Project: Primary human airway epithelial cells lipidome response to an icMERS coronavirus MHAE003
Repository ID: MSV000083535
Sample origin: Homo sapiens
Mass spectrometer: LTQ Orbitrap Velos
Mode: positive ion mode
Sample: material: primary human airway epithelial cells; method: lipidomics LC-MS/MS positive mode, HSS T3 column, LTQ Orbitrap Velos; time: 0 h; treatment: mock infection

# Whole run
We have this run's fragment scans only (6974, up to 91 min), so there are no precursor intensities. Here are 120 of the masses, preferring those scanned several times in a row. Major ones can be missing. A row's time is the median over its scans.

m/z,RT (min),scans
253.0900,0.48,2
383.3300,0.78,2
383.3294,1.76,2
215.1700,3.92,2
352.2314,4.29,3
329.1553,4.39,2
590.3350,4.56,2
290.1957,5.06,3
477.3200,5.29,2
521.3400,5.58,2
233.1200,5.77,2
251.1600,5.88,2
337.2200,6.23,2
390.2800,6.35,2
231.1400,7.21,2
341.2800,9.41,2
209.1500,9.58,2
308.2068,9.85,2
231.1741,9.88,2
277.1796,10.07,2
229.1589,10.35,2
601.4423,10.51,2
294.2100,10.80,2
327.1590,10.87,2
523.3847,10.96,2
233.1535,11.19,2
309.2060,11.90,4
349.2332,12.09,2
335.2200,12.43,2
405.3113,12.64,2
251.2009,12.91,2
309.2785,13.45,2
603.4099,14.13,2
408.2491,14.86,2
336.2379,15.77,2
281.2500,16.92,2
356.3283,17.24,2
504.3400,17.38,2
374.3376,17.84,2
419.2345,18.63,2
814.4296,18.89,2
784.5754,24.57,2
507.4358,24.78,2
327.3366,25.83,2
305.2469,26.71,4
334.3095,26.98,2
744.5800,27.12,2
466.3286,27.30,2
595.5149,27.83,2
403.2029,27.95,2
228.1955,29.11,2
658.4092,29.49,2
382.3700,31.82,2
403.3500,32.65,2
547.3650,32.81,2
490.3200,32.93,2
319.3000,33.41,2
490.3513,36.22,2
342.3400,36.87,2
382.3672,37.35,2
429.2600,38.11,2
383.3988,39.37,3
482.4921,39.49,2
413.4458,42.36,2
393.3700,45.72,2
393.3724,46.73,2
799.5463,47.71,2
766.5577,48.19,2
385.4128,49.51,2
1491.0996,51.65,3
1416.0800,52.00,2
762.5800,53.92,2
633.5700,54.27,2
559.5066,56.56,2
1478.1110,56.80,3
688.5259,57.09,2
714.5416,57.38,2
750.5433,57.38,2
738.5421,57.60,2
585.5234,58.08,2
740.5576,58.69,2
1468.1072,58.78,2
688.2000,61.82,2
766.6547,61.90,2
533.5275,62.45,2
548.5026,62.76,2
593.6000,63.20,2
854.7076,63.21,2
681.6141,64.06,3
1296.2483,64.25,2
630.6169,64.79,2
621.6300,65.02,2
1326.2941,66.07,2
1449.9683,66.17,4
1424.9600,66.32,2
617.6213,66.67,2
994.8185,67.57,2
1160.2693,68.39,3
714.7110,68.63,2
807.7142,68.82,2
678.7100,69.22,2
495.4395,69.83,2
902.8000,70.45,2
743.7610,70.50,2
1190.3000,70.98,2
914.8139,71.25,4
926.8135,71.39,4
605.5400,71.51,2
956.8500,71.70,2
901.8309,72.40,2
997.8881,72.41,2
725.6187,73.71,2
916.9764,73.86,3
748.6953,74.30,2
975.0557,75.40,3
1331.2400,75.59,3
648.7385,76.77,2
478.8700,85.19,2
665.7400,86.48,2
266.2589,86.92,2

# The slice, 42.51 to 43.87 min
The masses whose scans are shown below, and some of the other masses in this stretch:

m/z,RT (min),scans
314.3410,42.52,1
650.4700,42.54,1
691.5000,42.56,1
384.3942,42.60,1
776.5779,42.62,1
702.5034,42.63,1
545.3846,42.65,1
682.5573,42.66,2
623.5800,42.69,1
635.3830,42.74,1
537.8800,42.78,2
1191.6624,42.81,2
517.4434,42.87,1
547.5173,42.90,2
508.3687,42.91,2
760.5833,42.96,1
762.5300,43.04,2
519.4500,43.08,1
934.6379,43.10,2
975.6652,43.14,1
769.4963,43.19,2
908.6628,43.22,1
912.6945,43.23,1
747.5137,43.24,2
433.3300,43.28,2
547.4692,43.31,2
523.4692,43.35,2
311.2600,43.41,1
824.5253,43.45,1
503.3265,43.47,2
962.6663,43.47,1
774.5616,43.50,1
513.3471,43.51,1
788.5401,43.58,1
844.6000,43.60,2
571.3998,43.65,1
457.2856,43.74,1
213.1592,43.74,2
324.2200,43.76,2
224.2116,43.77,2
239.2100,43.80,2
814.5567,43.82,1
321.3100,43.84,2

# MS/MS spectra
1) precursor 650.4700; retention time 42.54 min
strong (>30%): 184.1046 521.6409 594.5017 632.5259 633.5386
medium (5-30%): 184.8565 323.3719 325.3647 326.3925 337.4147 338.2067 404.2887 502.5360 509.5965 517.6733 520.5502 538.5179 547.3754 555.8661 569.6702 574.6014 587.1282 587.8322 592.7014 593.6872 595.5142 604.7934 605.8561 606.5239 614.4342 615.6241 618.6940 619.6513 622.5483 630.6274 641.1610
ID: Ion formula probably C34H69NO8P+. This scan alone may not settle the call. Some main peaks are unassigned, so the spectrum may be mixed.

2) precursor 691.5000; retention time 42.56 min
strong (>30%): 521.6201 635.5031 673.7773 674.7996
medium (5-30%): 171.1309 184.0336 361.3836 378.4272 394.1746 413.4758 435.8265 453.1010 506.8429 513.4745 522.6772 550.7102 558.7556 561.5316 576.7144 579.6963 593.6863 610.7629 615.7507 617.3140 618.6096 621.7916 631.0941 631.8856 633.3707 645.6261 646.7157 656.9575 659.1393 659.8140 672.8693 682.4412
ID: Likely inorganic or metal-containing ion.

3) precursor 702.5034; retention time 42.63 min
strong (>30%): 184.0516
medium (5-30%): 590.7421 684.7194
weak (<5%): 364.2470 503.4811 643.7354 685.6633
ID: Tentatively the lipid PC 30:2 (C38H72NO8P, [M+H]+).
Peak assignments: 364.2470 = C21H34NO4+

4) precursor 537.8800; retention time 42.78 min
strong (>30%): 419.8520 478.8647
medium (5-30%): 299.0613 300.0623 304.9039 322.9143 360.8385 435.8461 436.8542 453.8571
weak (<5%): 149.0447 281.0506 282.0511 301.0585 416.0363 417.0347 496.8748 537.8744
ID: Likely inorganic or metal-containing ion.

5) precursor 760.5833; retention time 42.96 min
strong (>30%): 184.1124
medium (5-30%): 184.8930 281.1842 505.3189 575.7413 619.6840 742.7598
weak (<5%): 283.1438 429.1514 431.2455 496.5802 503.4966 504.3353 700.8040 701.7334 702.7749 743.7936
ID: Composition C42H83NO8P+; not identified further. Class: Glycerophospholipids.
Peak assignments: 184.1124 = C13H14N+

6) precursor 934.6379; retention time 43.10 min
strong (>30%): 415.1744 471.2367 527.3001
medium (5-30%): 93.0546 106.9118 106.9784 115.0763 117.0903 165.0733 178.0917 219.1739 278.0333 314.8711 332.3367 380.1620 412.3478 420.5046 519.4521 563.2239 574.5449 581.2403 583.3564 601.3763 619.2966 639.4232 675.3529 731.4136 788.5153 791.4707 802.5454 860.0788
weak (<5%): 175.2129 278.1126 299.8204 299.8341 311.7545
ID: Tentatively CC(C)(C)c1cc(CCC(=O)OCC(CO)(COC(=O)CCc2cc(C(C)(C)C)c(O)c(C(C)(C)C)c2)COC(=O)CCc2cc(C(C)(C)C)c(O)c(C(C)(C)C)c2)cc(C(C)(C)C)c1O (C56H84O10, [M+NH4]+).
Peak assignments: 93.0546 = C3H9O3+; 115.0763 = C6H11O2+; 117.0903 = C6H13O2+; 219.1739 = C15H23O+; 415.1744 = C23H27O7+; 471.2367 = C27H35O7+; 527.3001 = C31H43O7+; 581.2403 = C32H37O10+; 639.4232 = C39H59O7+; 791.4707 = C47H67O10+ (loss of C9H21N)
Ranked candidates for C56H84O10 [M+NH4]+: 67% CC(C)(C)c1cc(CCC(=O)OCC(CO)(COC(=O)CCc2cc(C(C)(C)C)c(O)c(C(C)(C)C)c2)COC(=O)CCc2cc(C(C)(C)C)c(O)c(C(C)(C)C)c2)cc(C(C)(C)C)c1O; 33% other

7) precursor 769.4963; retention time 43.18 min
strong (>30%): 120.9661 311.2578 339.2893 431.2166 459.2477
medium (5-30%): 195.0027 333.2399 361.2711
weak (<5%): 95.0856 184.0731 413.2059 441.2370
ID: Ion formula probably C40H75NaO10P+. Class: Glycerophospholipids.
Peak assignments: 195.0027 = C3H9NaO6P+; 311.2578 = C19H35O3+; 333.2399 = C19H34NaO3+; 339.2893 = C21H39O3+; 361.2711 = C21H38NaO3+

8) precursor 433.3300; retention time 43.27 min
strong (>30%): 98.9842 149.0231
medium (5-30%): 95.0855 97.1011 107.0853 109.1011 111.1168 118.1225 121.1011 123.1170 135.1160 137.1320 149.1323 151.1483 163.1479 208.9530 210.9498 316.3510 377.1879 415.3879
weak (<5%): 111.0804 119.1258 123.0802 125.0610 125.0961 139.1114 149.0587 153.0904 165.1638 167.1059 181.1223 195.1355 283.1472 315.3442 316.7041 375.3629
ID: Ion formula probably C27H45O4+. This scan alone may not settle the call.

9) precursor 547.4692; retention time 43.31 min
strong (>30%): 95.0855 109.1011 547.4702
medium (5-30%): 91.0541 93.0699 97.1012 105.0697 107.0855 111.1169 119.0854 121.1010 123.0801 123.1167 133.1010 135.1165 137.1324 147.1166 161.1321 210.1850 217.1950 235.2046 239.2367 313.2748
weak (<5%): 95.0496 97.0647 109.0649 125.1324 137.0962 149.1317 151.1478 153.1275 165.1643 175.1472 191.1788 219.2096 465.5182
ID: Ion formula probably C35H63O4+.
Peak assignments: 91.0541 = C7H7+; 93.0699 = C7H9+; 95.0496 = C6H7O+; 95.0855 = C7H11+; 97.0647 = C6H9O+; 97.1012 = C7H13+; 105.0697 = C8H9+; 107.0855 = C8H11+; 109.0649 = C7H9O+; 109.1011 = C8H13+; 111.1169 = C8H15+; 119.0854 = C9H11+; 121.1010 = C9H13+; 123.0801 = C8H11O+; 123.1167 = C9H15+; 125.1324 = C9H17+; 133.1010 = C10H13+; 135.1165 = C10H15+; 137.0962 = C9H13O+; 137.1324 = C10H17+; 147.1166 = C11H15+; 149.1317 = C11H17+; 151.1478 = C11H19+; 153.1275 = C10H17O+; 161.1321 = C12H17+; 165.1643 = C12H21+; 175.1472 = C13H19+; 191.1788 = C14H23+; 217.1950 = C16H25+; 235.2046 = C16H27O+; 239.2367 = C16H31O+; 313.2748 = C19H37O3+; 547.4702 = C35H63O4+ (precursor)

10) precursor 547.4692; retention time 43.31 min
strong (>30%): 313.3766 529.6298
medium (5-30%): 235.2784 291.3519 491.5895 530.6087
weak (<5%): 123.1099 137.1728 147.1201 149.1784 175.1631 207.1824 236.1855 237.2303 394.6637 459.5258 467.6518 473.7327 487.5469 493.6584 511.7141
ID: Composition C35H63O4+; not identified further. This scan alone may not settle the call. Some main peaks are unassigned, so the spectrum may be mixed.

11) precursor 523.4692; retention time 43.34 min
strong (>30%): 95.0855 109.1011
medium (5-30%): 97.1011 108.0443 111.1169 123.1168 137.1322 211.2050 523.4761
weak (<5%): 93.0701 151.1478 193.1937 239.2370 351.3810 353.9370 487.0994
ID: Ion formula probably C33H63O4+.
Peak assignments: 95.0855 = C7H11+; 97.1011 = C7H13+; 109.1011 = C8H13+; 111.1169 = C8H15+; 123.1168 = C9H15+; 137.1322 = C10H17+; 211.2050 = C14H27O+; 523.4761 = C33H63O4+ (precursor)

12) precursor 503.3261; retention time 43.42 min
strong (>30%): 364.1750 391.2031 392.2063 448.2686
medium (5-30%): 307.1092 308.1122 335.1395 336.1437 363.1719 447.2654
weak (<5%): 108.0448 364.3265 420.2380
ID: C30H48O4P+; most likely C30H47O4P as [M+H]+. No structure assigned. Some main peaks are unassigned, so the spectrum may be mixed.

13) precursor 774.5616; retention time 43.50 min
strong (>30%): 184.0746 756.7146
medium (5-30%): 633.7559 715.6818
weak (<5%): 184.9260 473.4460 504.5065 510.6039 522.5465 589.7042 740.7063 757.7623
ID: C42H81NO9P+; most likely C42H80NO9P as [M+H]+. No structure assigned. Class: Glycerophospholipids.
Peak assignments: 184.0746 = C12H10NO+

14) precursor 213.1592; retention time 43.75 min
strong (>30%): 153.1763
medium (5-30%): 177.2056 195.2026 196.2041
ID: Ion formula probably C11H21N2O2+. Some main peaks are unassigned, so the spectrum may be mixed.

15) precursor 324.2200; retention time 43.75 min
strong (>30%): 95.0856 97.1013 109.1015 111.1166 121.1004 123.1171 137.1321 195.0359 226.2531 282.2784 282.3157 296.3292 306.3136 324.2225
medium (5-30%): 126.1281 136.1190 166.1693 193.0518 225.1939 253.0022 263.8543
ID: By mass alone: 137.1321 C10H17+, 126.1281 C8H16N+, 123.1171 C9H15+, 121.1004 C9H13+, 111.1166 C8H15+, 109.1015 C8H13+, 97.1013 C7H13+, 95.0856 C7H11+.

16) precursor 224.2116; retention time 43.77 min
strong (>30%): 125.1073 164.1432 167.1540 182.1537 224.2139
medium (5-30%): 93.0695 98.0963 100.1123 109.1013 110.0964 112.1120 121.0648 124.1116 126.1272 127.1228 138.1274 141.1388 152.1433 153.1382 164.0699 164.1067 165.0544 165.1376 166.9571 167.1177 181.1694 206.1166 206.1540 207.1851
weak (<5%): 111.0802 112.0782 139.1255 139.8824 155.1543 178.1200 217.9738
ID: C13H26N3+; most likely C13H25N3 as [M+H]+. No structure assigned. This scan alone may not settle the call.
Peak assignments: 93.0695 = C7H9+ (loss of C6H17N3); 98.0963 = C6H12N+ (loss of C7H14N2); 100.1123 = C6H14N+ (loss of C7H12N2); 109.1013 = C8H13+ (loss of C5H13N3); 110.0964 = C7H12N+ (loss of C6H14N2); 112.1120 = C7H14N+ (loss of C6H12N2); 124.1116 = C8H14N+ (loss of C5H12N2); 125.1073 = C7H13N2+ (loss of C6H13N); 126.1272 = C8H16N+ (loss of C5H10N2); 127.1228 = C7H15N2+ (loss of C6H11N); 138.1274 = C9H16N+ (loss of C4H10N2); 141.1388 = C8H17N2+ (loss of C5H9N); 152.1433 = C10H18N+ (loss of C3H8N2); 153.1382 = C9H17N2+ (loss of C4H9N); 155.1543 = C9H19N2+ (loss of C4H7N); 164.1432 = C11H18N+ (loss of C2H8N2); 165.1376 = C10H17N2+ (loss of C3H9N); 167.1540 = C10H19N2+ (loss of C3H7N); 181.1694 = C11H21N2+ (loss of C2H5N); 207.1851 = C13H23N2+ (loss of NH3); 224.2139 = C13H26N3+ (precursor)

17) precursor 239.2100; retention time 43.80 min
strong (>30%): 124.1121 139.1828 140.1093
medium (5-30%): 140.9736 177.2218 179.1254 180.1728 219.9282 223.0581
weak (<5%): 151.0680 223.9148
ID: Composition C14H27N2O+; not identified further. This scan alone may not settle the call. Some main peaks are unassigned, so the spectrum may be mixed.

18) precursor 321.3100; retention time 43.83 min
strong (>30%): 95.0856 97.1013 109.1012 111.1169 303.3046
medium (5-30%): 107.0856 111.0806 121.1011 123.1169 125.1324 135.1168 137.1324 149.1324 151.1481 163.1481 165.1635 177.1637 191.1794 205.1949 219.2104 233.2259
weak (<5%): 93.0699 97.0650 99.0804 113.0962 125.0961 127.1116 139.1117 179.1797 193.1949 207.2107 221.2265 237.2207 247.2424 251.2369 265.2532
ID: By mass alone: 121.1011 C9H13+, 111.1169 C8H15+, 109.1012 C8H13+, 107.0856 C8H11+, 97.1013 C7H13+, 95.0856 C7H11+.

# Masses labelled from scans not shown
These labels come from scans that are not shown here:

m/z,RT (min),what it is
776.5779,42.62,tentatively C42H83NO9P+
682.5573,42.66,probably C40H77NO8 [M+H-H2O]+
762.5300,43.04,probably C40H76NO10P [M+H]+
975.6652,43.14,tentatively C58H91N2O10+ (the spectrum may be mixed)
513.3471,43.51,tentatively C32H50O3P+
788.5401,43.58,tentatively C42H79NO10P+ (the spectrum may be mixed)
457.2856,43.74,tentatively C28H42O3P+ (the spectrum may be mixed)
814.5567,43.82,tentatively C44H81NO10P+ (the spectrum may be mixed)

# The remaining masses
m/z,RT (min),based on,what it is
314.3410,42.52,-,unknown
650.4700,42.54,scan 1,tentatively C34H69NO8P+ (the spectrum may be mixed)
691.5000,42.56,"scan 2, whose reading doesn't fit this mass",unknown
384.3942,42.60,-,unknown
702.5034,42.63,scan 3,"tentatively PC 30:2, C38H72NO8P [M+H]+"
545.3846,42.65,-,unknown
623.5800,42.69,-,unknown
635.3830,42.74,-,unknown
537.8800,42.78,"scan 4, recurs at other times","probably an inorganic or metal-containing ion (perhaps background, or a peak's tail)"
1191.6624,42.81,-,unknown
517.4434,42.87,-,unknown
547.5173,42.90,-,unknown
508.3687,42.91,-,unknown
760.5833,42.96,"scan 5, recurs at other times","C42H83NO8P+ (perhaps background, or a peak's tail)"
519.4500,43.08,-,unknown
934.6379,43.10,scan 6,"tentatively CC(C)(C)c1cc(CCC(=O)OCC(CO)(COC(=O)CCc2cc(C(C)(C)C)c(O)c(C(C)(C)C)c2)COC(=O)CCc2cc(C(C)(C)C)c(O)c(C(C)(C)C)c2)cc(C(C)(C)C)c1O, C56H84O10 [M+NH4]+, usually a lab contaminant"
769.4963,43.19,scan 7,tentatively C40H75NaO10P+
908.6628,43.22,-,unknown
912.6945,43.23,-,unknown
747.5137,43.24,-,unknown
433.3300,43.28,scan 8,tentatively C27H45O4+
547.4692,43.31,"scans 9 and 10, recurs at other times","tentatively C35H63O4+ (perhaps background, or a peak's tail)"
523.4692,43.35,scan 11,tentatively C33H63O4+
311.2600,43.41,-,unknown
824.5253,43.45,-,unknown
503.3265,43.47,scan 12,probably C30H47O4P [M+H]+ (the spectrum may be mixed)
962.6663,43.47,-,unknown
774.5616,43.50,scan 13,probably C42H80NO9P [M+H]+
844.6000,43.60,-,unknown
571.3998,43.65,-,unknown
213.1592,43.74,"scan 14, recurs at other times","tentatively C11H21N2O2+ (the spectrum may be mixed) (perhaps background, or a peak's tail)"
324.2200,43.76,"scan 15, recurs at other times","unknown (perhaps background, or a peak's tail)"
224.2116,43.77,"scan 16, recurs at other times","probably C13H25N3 [M+H]+ (perhaps background, or a peak's tail)"
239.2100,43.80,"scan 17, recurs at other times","probably C14H27N2O+ (the spectrum may be mixed) (perhaps background, or a peak's tail)"
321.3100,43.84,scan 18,unknown